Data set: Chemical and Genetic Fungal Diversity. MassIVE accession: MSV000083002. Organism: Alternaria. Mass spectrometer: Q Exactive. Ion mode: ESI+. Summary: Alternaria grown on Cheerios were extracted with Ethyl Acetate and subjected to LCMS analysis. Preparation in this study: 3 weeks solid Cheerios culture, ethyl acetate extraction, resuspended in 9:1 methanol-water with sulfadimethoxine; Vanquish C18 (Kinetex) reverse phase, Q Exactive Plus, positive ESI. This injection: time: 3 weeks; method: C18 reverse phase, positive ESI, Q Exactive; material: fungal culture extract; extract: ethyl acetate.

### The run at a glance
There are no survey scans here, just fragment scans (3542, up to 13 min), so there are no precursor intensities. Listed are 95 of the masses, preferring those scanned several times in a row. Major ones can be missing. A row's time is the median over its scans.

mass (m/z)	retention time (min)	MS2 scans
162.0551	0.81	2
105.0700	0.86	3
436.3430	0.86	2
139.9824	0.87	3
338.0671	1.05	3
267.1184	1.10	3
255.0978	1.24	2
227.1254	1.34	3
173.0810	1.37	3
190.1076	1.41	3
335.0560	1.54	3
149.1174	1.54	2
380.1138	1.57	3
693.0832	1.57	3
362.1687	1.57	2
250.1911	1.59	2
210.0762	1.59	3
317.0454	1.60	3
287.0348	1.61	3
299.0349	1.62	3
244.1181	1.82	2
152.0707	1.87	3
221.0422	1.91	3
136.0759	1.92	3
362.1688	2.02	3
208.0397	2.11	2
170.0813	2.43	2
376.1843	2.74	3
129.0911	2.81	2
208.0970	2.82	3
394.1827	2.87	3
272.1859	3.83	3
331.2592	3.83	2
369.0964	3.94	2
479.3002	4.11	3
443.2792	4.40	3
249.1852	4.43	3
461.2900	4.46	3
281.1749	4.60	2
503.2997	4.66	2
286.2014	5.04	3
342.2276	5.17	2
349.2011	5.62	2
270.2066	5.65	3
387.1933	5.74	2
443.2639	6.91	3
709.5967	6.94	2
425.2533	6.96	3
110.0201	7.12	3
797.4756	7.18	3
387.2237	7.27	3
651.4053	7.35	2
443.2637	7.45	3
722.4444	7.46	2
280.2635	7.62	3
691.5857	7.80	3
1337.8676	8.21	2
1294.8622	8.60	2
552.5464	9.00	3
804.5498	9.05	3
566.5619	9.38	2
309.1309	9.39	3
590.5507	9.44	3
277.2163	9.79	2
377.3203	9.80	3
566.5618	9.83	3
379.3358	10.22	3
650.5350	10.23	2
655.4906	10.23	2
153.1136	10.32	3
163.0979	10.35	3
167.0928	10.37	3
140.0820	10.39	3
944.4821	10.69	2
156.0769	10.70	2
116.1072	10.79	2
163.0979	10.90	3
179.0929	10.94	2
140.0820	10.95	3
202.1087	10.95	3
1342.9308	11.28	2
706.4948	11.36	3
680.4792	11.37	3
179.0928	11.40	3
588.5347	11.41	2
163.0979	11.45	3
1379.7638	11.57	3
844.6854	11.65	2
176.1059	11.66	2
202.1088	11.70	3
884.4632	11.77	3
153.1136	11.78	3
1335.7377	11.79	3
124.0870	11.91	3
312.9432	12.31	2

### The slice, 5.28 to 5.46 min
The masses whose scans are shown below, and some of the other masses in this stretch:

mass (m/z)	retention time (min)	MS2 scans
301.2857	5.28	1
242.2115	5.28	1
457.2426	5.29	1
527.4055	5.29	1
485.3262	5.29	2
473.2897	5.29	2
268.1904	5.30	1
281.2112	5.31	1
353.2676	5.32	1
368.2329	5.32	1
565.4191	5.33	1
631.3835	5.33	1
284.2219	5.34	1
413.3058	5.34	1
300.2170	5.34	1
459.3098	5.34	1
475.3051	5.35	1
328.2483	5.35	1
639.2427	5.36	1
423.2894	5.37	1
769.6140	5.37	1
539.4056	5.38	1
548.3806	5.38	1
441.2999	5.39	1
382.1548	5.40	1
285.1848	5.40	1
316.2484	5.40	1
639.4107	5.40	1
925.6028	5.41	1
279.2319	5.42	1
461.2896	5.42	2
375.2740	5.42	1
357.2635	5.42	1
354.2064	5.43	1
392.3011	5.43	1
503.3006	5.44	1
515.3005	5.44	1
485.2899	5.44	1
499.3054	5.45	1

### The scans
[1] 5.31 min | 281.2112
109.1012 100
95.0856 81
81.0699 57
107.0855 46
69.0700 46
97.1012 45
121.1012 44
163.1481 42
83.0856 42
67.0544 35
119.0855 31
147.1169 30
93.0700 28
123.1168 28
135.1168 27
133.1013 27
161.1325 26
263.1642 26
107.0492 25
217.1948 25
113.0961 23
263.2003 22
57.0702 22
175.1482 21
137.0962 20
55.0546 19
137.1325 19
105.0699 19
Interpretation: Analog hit: FA 18:2;O | [M+H-H2O]+ | delta +1.9793 | +O -CH2. That gives C17H29O3+. The link is tentative.
Assigned peaks:
- m/z 55.0546 C4H7+
- m/z 57.0702 C4H9+
- m/z 67.0544 C5H7+
- m/z 69.0700 C5H9+
- m/z 81.0699 C6H9+
- m/z 83.0856 C6H11+ loss of C11H18O3
- m/z 93.0700 C7H9+ loss of C10H20O3
- m/z 95.0856 C7H11+ loss of C10H18O3
- m/z 97.1012 C7H13+ loss of C10H16O3
- m/z 105.0699 C8H9+ loss of C9H20O3
- m/z 107.0492 C7H7O+ loss of C10H22O2
- m/z 107.0855 C8H11+ loss of C9H18O3
- m/z 109.1012 C8H13+ loss of C9H16O3
- m/z 113.0961 C7H13O+ loss of C10H16O2
- m/z 119.0855 C9H11+ loss of C8H18O3
- m/z 133.1013 C10H13+ loss of C7H16O3
- m/z 135.1168 C10H15+ loss of C7H14O3
- m/z 137.0962 C9H13O+ loss of C8H16O2
- m/z 137.1325 C10H17+ loss of C7H12O3
- m/z 147.1169 C11H15+ loss of C6H14O3
- m/z 161.1325 C12H17+ loss of C5H12O3
- m/z 163.1481 C12H19+ loss of C5H10O3
- m/z 175.1482 C13H19+ loss of C4H10O3
- m/z 263.2003 C17H27O2+ loss of H2O

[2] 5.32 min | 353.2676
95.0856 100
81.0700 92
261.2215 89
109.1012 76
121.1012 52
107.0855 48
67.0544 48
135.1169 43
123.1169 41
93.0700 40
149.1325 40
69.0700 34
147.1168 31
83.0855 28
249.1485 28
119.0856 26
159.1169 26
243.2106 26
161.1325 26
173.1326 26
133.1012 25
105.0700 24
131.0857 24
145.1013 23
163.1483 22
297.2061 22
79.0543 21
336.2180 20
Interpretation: [M+H]+ of MG 18:3, C21H36O4.
Assigned peaks:
- m/z 67.0544 C5H7+
- m/z 69.0700 C5H9+
- m/z 79.0543 C6H7+
- m/z 81.0700 C6H9+
- m/z 83.0855 C6H11+
- m/z 93.0700 C7H9+
- m/z 95.0856 C7H11+
- m/z 105.0700 C8H9+
- m/z 107.0855 C8H11+
- m/z 109.1012 C8H13+
- m/z 119.0856 C9H11+
- m/z 131.0857 C10H11+
- m/z 133.1012 C10H13+
- m/z 135.1169 C10H15+
- m/z 145.1013 C11H13+
- m/z 147.1168 C11H15+
- m/z 149.1325 C11H17+
- m/z 159.1169 C12H15+
- m/z 161.1325 C12H17+ loss of C9H20O4
- m/z 163.1483 C12H19+ loss of C9H18O4
- m/z 173.1326 C13H17+
- m/z 243.2106 C18H27+
- m/z 261.2215 C18H29O+ loss of C3H8O3
- m/z 297.2061 C17H29O4+ loss of C4H8

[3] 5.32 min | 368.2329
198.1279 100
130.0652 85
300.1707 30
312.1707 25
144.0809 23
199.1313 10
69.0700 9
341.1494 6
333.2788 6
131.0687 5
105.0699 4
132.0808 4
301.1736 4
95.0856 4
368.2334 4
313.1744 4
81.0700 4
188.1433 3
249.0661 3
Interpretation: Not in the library, but it fragments like Tryprostatin B (CC(C)=CCc1[nH]c2ccccc2c1CC1NC(=O)C2CCCN2C1=O) offset by +16.0313 = +CH4. Formula C22H29N3O2, [M+H]+. Treat the relationship as a lead only.
Assigned peaks:
- m/z 69.0700 C5H9+
- m/z 130.0652 C9H8N+
- m/z 198.1279 C14H16N+ loss of C8H14N2O2
- m/z 300.1707 C17H22N3O2+ loss of C5H8
- m/z 312.1707 C18H22N3O2+ loss of C4H8
- m/z 368.2334 C22H30N3O2+ (precursor)

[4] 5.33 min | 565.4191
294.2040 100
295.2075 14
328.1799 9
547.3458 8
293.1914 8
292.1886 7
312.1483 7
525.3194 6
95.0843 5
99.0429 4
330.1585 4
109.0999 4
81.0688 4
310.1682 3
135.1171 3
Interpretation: Tentative composition C30H58N2NaO6+.
Assigned peaks:
- m/z 292.1886 C15H27NNaO3+
- m/z 294.2040 C15H29NNaO3+

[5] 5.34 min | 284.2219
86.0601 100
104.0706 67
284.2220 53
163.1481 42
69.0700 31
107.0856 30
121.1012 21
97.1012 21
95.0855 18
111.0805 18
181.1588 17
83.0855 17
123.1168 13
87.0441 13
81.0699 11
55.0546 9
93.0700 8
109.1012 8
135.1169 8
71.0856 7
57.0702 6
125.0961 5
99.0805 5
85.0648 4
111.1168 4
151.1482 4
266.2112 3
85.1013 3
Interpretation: Ion formula C16H30NO3+; adduct and structure open. Class: Carboxylic acids and derivatives.
Assigned peaks:
- m/z 55.0546 C4H7+
- m/z 57.0702 C4H9+
- m/z 69.0700 C5H9+
- m/z 71.0856 C5H11+
- m/z 81.0699 C6H9+
- m/z 83.0855 C6H11+
- m/z 85.0648 C5H9O+ loss of C11H21NO2
- m/z 86.0601 C4H8NO+ loss of C12H22O2
- m/z 87.0441 C4H7O2+ loss of C12H23NO
- m/z 93.0700 C7H9+ loss of C9H21NO3
- m/z 95.0855 C7H11+ loss of C9H19NO3
- m/z 97.1012 C7H13+ loss of C9H17NO3
- m/z 99.0805 C6H11O+ loss of C10H19NO2
- m/z 104.0706 C4H10NO2+ loss of C12H20O
- m/z 107.0856 C8H11+ loss of C8H19NO3
- m/z 109.1012 C8H13+ loss of C8H17NO3
- m/z 111.0805 C7H11O+ loss of C9H19NO2
- m/z 111.1168 C8H15+ loss of C8H15NO3
- m/z 125.0961 C8H13O+ loss of C8H17NO2
- m/z 135.1169 C10H15+ loss of C6H15NO3
- m/z 163.1481 C12H19+ loss of C4H11NO3
- m/z 181.1588 C12H21O+ loss of C4H9NO2
- m/z 284.2220 C16H30NO3+ (precursor)

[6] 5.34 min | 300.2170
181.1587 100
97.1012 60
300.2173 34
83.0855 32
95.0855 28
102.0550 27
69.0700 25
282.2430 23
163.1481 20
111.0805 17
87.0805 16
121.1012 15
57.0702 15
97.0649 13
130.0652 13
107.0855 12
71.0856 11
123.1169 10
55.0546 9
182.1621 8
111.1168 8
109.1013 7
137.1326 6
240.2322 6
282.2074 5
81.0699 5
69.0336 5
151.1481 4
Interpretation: Ion formula C16H30NO4+; adduct and structure open.
Assigned peaks:
- m/z 55.0546 C4H7+
- m/z 57.0702 C4H9+
- m/z 69.0336 C4H5O+
- m/z 69.0700 C5H9+
- m/z 71.0856 C5H11+
- m/z 81.0699 C6H9+
- m/z 83.0855 C6H11+
- m/z 87.0805 C5H11O+
- m/z 95.0855 C7H11+
- m/z 97.0649 C6H9O+
- m/z 97.1012 C7H13+
- m/z 102.0550 C4H8NO2+ loss of C12H22O2
- m/z 107.0855 C8H11+ loss of C8H19NO4
- m/z 109.1013 C8H13+ loss of C8H17NO4
- m/z 111.0805 C7H11O+ loss of C9H19NO3
- m/z 111.1168 C8H15+ loss of C8H15NO4
- m/z 130.0652 C9H8N+
- m/z 137.1326 C10H17+ loss of C6H13NO4
- m/z 151.1481 C11H19+ loss of C5H11NO4
- m/z 163.1481 C12H19+ loss of C4H11NO4
- m/z 181.1587 C12H21O+ loss of C4H9NO3
- m/z 282.2074 C16H28NO3+ loss of H2O
- m/z 300.2173 C16H30NO4+ (precursor)

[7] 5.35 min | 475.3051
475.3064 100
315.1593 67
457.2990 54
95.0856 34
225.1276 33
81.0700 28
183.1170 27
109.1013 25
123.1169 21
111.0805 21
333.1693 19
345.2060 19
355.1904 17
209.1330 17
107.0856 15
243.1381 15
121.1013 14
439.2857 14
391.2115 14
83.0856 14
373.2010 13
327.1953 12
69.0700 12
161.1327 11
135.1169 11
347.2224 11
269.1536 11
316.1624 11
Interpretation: Ion formula C28H43O6+; adduct and structure open.
Assigned peaks:
- m/z 69.0700 C5H9+
- m/z 81.0700 C6H9+
- m/z 83.0856 C6H11+
- m/z 95.0856 C7H11+
- m/z 107.0856 C8H11+
- m/z 109.1013 C8H13+
- m/z 111.0805 C7H11O+
- m/z 135.1169 C10H15+
- m/z 161.1327 C12H17+
- m/z 183.1170 C14H15+
- m/z 209.1330 C16H17+
- m/z 225.1276 C16H17O+
- m/z 243.1381 C16H19O2+
- m/z 269.1536 C18H21O2+
- m/z 315.1593 C19H23O4+ loss of C9H20O2
- m/z 327.1953 C21H27O3+ loss of C7H16O3
- m/z 333.1693 C19H25O5+ loss of C9H18O
- m/z 345.2060 C21H29O4+ loss of C7H14O2
- m/z 347.2224 C21H31O4+ loss of C7H12O2
- m/z 373.2010 C22H29O5+ loss of C6H14O
- m/z 391.2115 C22H31O6+ loss of C6H12
- m/z 439.2857 C28H39O4+ loss of 2 H2O
- m/z 475.3064 C28H43O6+ (precursor)

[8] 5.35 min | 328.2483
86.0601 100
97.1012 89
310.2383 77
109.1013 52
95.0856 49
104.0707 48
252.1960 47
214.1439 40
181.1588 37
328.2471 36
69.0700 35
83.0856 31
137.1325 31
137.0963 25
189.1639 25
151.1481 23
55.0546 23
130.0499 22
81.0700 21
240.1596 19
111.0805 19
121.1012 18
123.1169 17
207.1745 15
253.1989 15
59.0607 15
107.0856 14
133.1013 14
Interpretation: C18H34NO4+; most likely C18H33NO4 as [M+H]+. No structure assigned.
Assigned peaks:
- m/z 55.0546 C4H7+
- m/z 69.0700 C5H9+
- m/z 81.0700 C6H9+
- m/z 83.0856 C6H11+
- m/z 86.0601 C4H8NO+
- m/z 95.0856 C7H11+
- m/z 97.1012 C7H13+
- m/z 104.0707 C4H10NO2+
- m/z 107.0856 C8H11+
- m/z 109.1013 C8H13+
- m/z 111.0805 C7H11O+
- m/z 130.0499 C5H8NO3+ loss of C13H26O
- m/z 133.1013 C10H13+
- m/z 137.0963 C9H13O+ loss of C9H21NO3
- m/z 137.1325 C10H17+ loss of C8H17NO4
- m/z 151.1481 C11H19+ loss of C7H15NO4
- m/z 181.1588 C12H21O+ loss of C6H13NO3
- m/z 207.1745 C14H23O+ loss of C4H11NO3
- m/z 214.1439 C11H20NO3+ loss of C7H14O
- m/z 240.1596 C13H22NO3+ loss of C5H12O
- m/z 252.1960 C15H26NO2+ loss of C3H8O2
- m/z 310.2383 C18H32NO3+ loss of H2O
- m/z 328.2471 C18H34NO4+ (precursor)

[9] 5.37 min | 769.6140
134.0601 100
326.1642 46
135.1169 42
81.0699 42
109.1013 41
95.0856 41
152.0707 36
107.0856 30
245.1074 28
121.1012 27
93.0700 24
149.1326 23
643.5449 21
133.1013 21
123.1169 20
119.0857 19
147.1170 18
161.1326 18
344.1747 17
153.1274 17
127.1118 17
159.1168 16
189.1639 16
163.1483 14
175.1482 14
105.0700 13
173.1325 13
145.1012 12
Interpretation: Low-mass fragments fit 173.1325 C13H17+, 163.1483 C12H19+, 161.1326 C12H17+, 159.1168 C12H15+, 153.1274 C10H17O+, 152.0707 C8H10NO2+, 149.1326 C11H17+, 147.1170 C11H15+, 145.1012 C11H13+, 135.1169 C10H15+, 133.1013 C10H13+, 127.1118 C8H15O+, 119.0857 C9H11+, 109.1013 C8H13+, 107.0856 C8H11+, 105.0700 C8H9+, 95.0856 C7H11+, 93.0700 C7H9+, 81.0699 C6H9+.

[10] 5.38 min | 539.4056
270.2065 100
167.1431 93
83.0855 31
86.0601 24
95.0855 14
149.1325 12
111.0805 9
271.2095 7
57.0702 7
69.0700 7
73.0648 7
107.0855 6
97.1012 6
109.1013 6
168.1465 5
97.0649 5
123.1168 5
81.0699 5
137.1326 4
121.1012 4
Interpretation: Ion formula C30H55N2O6+; adduct and structure open.
Assigned peaks:
- m/z 57.0702 C4H9+
- m/z 69.0700 C5H9+
- m/z 73.0648 C4H9O+
- m/z 81.0699 C6H9+
- m/z 83.0855 C6H11+
- m/z 86.0601 C4H8NO+
- m/z 95.0855 C7H11+
- m/z 97.0649 C6H9O+
- m/z 97.1012 C7H13+
- m/z 107.0855 C8H11+
- m/z 109.1013 C8H13+
- m/z 111.0805 C7H11O+
- m/z 137.1326 C10H17+
- m/z 149.1325 C11H17+
- m/z 167.1431 C11H19O+
- m/z 270.2065 C15H28NO3+

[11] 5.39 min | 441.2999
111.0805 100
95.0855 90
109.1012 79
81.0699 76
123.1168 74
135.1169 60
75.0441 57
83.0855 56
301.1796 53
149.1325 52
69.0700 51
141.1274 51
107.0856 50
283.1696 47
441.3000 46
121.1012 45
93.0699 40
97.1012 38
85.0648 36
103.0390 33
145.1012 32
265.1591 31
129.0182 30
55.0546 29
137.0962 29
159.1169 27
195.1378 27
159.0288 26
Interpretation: Ion formula C28H41O4+; adduct and structure open.
Assigned peaks:
- m/z 55.0546 C4H7+
- m/z 69.0700 C5H9+
- m/z 75.0441 C3H7O2+
- m/z 81.0699 C6H9+
- m/z 83.0855 C6H11+
- m/z 85.0648 C5H9O+
- m/z 93.0699 C7H9+
- m/z 95.0855 C7H11+
- m/z 97.1012 C7H13+
- m/z 103.0390 C4H7O3+
- m/z 107.0856 C8H11+
- m/z 109.1012 C8H13+
- m/z 111.0805 C7H11O+
- m/z 129.0182 C5H5O4+
- m/z 135.1169 C10H15+
- m/z 137.0962 C9H13O+
- m/z 141.1274 C9H17O+
- m/z 145.1012 C11H13+
- m/z 149.1325 C11H17+
- m/z 159.1169 C12H15+
- m/z 195.1378 C12H19O2+
- m/z 265.1591 C19H21O+ loss of C9H20O3
- m/z 283.1696 C19H23O2+ loss of C9H18O2
- m/z 301.1796 C19H25O3+ loss of C9H16O
- m/z 441.3000 C28H41O4+ (precursor)

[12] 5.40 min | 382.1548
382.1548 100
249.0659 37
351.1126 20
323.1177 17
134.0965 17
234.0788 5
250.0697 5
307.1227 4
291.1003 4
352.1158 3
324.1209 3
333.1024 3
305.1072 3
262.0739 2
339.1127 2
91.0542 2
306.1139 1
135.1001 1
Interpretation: Level 3: C24H19N3O2 | [M+H]+ | Benzomalvin-A or isomer | c1cccc2c1C(=O)N(C)C(Cc1ccccc1)c1nc3ccccc3c(=O)n1-2.
Assigned peaks:
- m/z 134.0965 C9H12N+
- m/z 234.0788 C15H10N2O+•
- m/z 249.0659 C15H9N2O2+ loss of C9H11N
- m/z 305.1072 C22H13N2+ loss of C2H7NO2
- m/z 307.1227 C22H15N2+ loss of C2H5NO2
- m/z 323.1177 C22H15N2O+ loss of C2H5NO
- m/z 333.1024 C23H13N2O+
- m/z 351.1126 C23H15N2O2+ loss of CH5N
- m/z 382.1548 C24H20N3O2+ (precursor)

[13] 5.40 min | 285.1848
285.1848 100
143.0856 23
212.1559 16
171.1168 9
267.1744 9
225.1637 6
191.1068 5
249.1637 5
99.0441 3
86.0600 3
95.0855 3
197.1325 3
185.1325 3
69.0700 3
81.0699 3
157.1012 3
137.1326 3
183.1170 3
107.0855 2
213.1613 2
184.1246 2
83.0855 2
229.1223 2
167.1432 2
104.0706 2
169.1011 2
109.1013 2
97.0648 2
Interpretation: Ion formula C19H25O2+; adduct and structure open.
Assigned peaks:
- m/z 69.0700 C5H9+
- m/z 81.0699 C6H9+
- m/z 83.0855 C6H11+
- m/z 95.0855 C7H11+ loss of C12H14O2
- m/z 97.0648 C6H9O+ loss of C13H16O
- m/z 99.0441 C5H7O2+ loss of C14H18
- m/z 107.0855 C8H11+ loss of C11H14O2
- m/z 109.1013 C8H13+ loss of C11H12O2
- m/z 137.1326 C10H17+ loss of C9H8O2
- m/z 143.0856 C11H11+ loss of C8H14O2
- m/z 157.1012 C12H13+ loss of C7H12O2
- m/z 167.1432 C11H19O+ loss of C8H6O
- m/z 169.1011 C13H13+ loss of C6H12O2
- m/z 171.1168 C13H15+ loss of C6H10O2
- m/z 183.1170 C14H15+ loss of C5H10O2
- m/z 185.1325 C14H17+ loss of C5H8O2
- m/z 191.1068 C12H15O2+ loss of C7H10
- m/z 197.1325 C15H17+ loss of C4H8O2
- m/z 212.1559 C16H20+•
- m/z 225.1637 C17H21+ loss of C2H4O2
- m/z 229.1223 C15H17O2+ loss of C4H8
- m/z 249.1637 C19H21+ loss of 2 H2O
- m/z 267.1744 C19H23O+ loss of H2O
- m/z 285.1848 C19H25O2+ (precursor)

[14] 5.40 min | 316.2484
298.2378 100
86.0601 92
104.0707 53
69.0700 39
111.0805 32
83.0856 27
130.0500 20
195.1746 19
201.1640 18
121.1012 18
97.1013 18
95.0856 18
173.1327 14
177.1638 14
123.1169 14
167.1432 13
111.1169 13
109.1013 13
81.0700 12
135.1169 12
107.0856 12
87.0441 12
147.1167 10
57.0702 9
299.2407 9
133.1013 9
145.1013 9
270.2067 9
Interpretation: Ion formula C17H34NO4+; adduct and structure open.
Assigned peaks:
- m/z 57.0702 C4H9+
- m/z 69.0700 C5H9+
- m/z 81.0700 C6H9+
- m/z 83.0856 C6H11+
- m/z 86.0601 C4H8NO+
- m/z 87.0441 C4H7O2+
- m/z 95.0856 C7H11+
- m/z 97.1013 C7H13+
- m/z 104.0707 C4H10NO2+
- m/z 107.0856 C8H11+
- m/z 109.1013 C8H13+
- m/z 111.0805 C7H11O+
- m/z 111.1169 C8H15+
- m/z 130.0500 C5H8NO3+ loss of C12H26O
- m/z 133.1013 C10H13+
- m/z 135.1169 C10H15+
- m/z 145.1013 C11H13+
- m/z 147.1167 C11H15+
- m/z 167.1432 C11H19O+ loss of C6H15NO3
- m/z 173.1327 C13H17+
- m/z 195.1746 C13H23O+ loss of C4H11NO3
- m/z 201.1640 C15H21+
- m/z 270.2067 C15H28NO3+ loss of C2H6O
- m/z 298.2378 C17H32NO3+ loss of H2O

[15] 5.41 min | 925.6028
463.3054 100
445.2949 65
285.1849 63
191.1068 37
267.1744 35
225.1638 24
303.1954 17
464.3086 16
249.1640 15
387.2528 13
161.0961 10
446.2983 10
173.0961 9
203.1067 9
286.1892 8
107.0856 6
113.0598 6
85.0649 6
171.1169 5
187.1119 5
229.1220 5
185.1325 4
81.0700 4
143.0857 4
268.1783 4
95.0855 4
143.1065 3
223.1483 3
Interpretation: Ion formula C54H85O12+; adduct and structure open. Class: Steroids and steroid derivatives.
Assigned peaks:
- m/z 81.0700 C6H9+
- m/z 85.0649 C5H9O+
- m/z 107.0856 C8H11+
- m/z 113.0598 C6H9O2+
- m/z 143.0857 C11H11+
- m/z 161.0961 C11H13O+
- m/z 171.1169 C13H15+
- m/z 173.0961 C12H13O+
- m/z 185.1325 C14H17+
- m/z 187.1119 C13H15O+
- m/z 191.1068 C12H15O2+
- m/z 203.1067 C13H15O2+
- m/z 225.1638 C17H21+
- m/z 229.1220 C15H17O2+
- m/z 249.1640 C19H21+
- m/z 267.1744 C19H23O+
- m/z 285.1849 C19H25O2+
- m/z 303.1954 C19H27O3+
- m/z 387.2528 C24H35O4+
- m/z 445.2949 C27H41O5+
- m/z 463.3054 C27H43O6+

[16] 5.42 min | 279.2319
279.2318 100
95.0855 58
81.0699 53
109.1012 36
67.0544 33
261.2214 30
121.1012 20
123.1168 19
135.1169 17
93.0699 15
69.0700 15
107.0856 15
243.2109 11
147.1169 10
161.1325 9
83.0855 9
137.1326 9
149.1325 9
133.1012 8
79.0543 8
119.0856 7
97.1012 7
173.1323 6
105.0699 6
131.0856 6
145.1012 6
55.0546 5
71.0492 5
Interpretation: Ion formula C18H31O2+; adduct and structure open. Class: Fatty Acyls.
Assigned peaks:
- m/z 55.0546 C4H7+
- m/z 67.0544 C5H7+
- m/z 69.0700 C5H9+
- m/z 71.0492 C4H7O+
- m/z 79.0543 C6H7+
- m/z 81.0699 C6H9+ loss of C12H22O2
- m/z 83.0855 C6H11+ loss of C12H20O2
- m/z 93.0699 C7H9+ loss of C11H22O2
- m/z 95.0855 C7H11+ loss of C11H20O2
- m/z 97.1012 C7H13+ loss of C11H18O2
- m/z 105.0699 C8H9+ loss of C10H22O2
- m/z 107.0856 C8H11+ loss of C10H20O2
- m/z 109.1012 C8H13+ loss of C10H18O2
- m/z 119.0856 C9H11+ loss of C9H20O2
- m/z 131.0856 C10H11+
- m/z 133.1012 C10H13+ loss of C8H18O2
- m/z 135.1169 C10H15+ loss of C8H16O2
- m/z 137.1326 C10H17+ loss of C8H14O2
- m/z 145.1012 C11H13+
- m/z 147.1169 C11H15+ loss of C7H16O2
- m/z 149.1325 C11H17+ loss of C7H14O2
- m/z 161.1325 C12H17+ loss of C6H14O2
- m/z 243.2109 C18H27+ loss of 2 H2O
- m/z 261.2214 C18H29O+ loss of H2O
- m/z 279.2318 C18H31O2+ (precursor)

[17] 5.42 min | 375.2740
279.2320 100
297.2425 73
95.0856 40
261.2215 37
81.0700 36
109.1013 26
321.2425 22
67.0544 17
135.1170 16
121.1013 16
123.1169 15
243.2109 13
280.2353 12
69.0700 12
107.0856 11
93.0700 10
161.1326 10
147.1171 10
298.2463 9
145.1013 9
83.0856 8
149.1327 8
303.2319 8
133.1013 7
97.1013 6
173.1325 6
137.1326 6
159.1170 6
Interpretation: C20H39O6+; most likely C20H38O6 as [M+H]+. No structure assigned. Class: Fatty Acyls.
Assigned peaks:
- m/z 67.0544 C5H7+
- m/z 69.0700 C5H9+
- m/z 81.0700 C6H9+
- m/z 83.0856 C6H11+
- m/z 93.0700 C7H9+
- m/z 95.0856 C7H11+
- m/z 97.1013 C7H13+
- m/z 107.0856 C8H11+
- m/z 109.1013 C8H13+
- m/z 133.1013 C10H13+
- m/z 135.1170 C10H15+
- m/z 137.1326 C10H17+
- m/z 145.1013 C11H13+
- m/z 147.1171 C11H15+
- m/z 149.1327 C11H17+
- m/z 159.1170 C12H15+
- m/z 161.1326 C12H17+
- m/z 173.1325 C13H17+
- m/z 243.2109 C18H27+
- m/z 261.2215 C18H29O+
- m/z 279.2320 C18H31O2+
- m/z 297.2425 C18H33O3+ loss of C2H6O3
- m/z 303.2319 C20H31O2+
- m/z 321.2425 C20H33O3+ loss of 3 H2O

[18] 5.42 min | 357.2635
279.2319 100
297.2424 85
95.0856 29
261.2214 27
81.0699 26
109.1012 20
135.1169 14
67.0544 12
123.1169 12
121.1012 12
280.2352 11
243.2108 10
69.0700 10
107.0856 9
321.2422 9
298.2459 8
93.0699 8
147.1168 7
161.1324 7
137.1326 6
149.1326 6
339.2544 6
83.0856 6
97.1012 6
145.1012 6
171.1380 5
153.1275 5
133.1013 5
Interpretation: Appears at about the same time as scan 17, and together they fit one molecule, C20H38O6, as [M+H]+ there and [M+H-H2O]+ here. That would make the ion C20H37O5+.
Assigned peaks:
- m/z 67.0544 C5H7+
- m/z 69.0700 C5H9+
- m/z 81.0699 C6H9+
- m/z 83.0856 C6H11+
- m/z 93.0699 C7H9+
- m/z 95.0856 C7H11+
- m/z 97.1012 C7H13+
- m/z 107.0856 C8H11+
- m/z 109.1012 C8H13+
- m/z 133.1013 C10H13+
- m/z 135.1169 C10H15+
- m/z 137.1326 C10H17+
- m/z 145.1012 C11H13+
- m/z 147.1168 C11H15+
- m/z 149.1326 C11H17+
- m/z 153.1275 C10H17O+
- m/z 161.1324 C12H17+
- m/z 171.1380 C10H19O2+ loss of C10H18O3
- m/z 243.2108 C18H27+
- m/z 261.2214 C18H29O+
- m/z 279.2319 C18H31O2+ loss of C2H6O3
- m/z 297.2424 C18H33O3+ loss of C2H4O2
- m/z 321.2422 C20H33O3+ loss of 2 H2O
- m/z 339.2544 C20H35O4+ loss of H2O

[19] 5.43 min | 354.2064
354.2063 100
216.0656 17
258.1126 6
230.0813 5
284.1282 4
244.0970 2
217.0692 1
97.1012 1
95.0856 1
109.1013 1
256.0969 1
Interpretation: Level 2: C22H27NO3 | [M+H]+ | C1(C)CC(C)C2c3c(c(-c4ccc(O)cc4)c[nH]c3=O)OC(C)C2(C)C1. Belongs to Pyranopyridines.
Assigned peaks:
- m/z 216.0656 C12H10NO3+ loss of C10H18
- m/z 230.0813 C13H12NO3+ loss of C9H16
- m/z 244.0970 C14H14NO3+ loss of C8H14
- m/z 258.1126 C15H16NO3+ loss of C7H12
- m/z 284.1282 C17H18NO3+ loss of C5H10
- m/z 354.2063 C22H28NO3+ (precursor)

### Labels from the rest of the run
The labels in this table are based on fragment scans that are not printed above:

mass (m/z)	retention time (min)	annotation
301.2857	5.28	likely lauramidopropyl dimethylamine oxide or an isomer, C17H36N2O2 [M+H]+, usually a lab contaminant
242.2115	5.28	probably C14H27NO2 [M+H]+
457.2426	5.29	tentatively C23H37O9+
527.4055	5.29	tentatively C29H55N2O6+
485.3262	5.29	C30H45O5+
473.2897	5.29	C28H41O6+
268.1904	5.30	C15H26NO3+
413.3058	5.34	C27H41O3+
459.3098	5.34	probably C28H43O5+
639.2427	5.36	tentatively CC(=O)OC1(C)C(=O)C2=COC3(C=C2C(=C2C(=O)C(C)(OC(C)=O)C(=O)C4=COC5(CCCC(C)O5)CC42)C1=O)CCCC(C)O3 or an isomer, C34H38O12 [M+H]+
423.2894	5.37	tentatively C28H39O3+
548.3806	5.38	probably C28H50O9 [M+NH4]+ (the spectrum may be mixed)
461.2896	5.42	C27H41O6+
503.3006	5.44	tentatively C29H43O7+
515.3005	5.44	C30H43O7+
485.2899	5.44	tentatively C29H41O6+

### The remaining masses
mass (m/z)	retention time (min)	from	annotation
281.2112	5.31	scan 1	C17H29O3+
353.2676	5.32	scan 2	MG 18:3, C21H36O4 [M+H]+
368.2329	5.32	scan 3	probably C22H29N3O2 [M+H]+
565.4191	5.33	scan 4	tentatively C30H58N2NaO6+
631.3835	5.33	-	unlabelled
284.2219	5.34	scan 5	C16H30NO3+
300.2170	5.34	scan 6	C16H30NO4+
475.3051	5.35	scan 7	C28H43O6+
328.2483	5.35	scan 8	probably C18H33NO4 [M+H]+
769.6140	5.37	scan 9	unlabelled
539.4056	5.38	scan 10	C30H55N2O6+
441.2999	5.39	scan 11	C28H41O4+
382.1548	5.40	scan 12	tentatively Benzomalvin-A or an isomer, C24H19N3O2 [M+H]+
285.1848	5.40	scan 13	C19H25O2+
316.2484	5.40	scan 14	C17H34NO4+
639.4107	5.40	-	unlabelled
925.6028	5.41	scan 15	C54H85O12+
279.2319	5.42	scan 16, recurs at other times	C18H31O2+ (perhaps background, or a peak's tail)
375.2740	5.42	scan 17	probably C20H38O6 [M+H]+
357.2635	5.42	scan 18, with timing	probably [M+H-H2O]+ of the molecule that gives 375.2740 (C20H38O6)
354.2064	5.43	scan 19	putatively CC1CC(C)C2c3c(c(-c4ccc(O)cc4)c[nH]c3=O)OC(C)C2(C)C1, C22H27NO3 [M+H]+
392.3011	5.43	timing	probably [M+NH4]+ of the molecule that gives 375.2740 (C20H38O6)
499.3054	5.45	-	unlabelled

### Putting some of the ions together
- At 5.42 min, 3 masses probably come from one molecule, C20H38O6: 375.2740 [M+H]+, 392.3011 [M+NH4]+ and 357.2635 [M+H-H2O]+.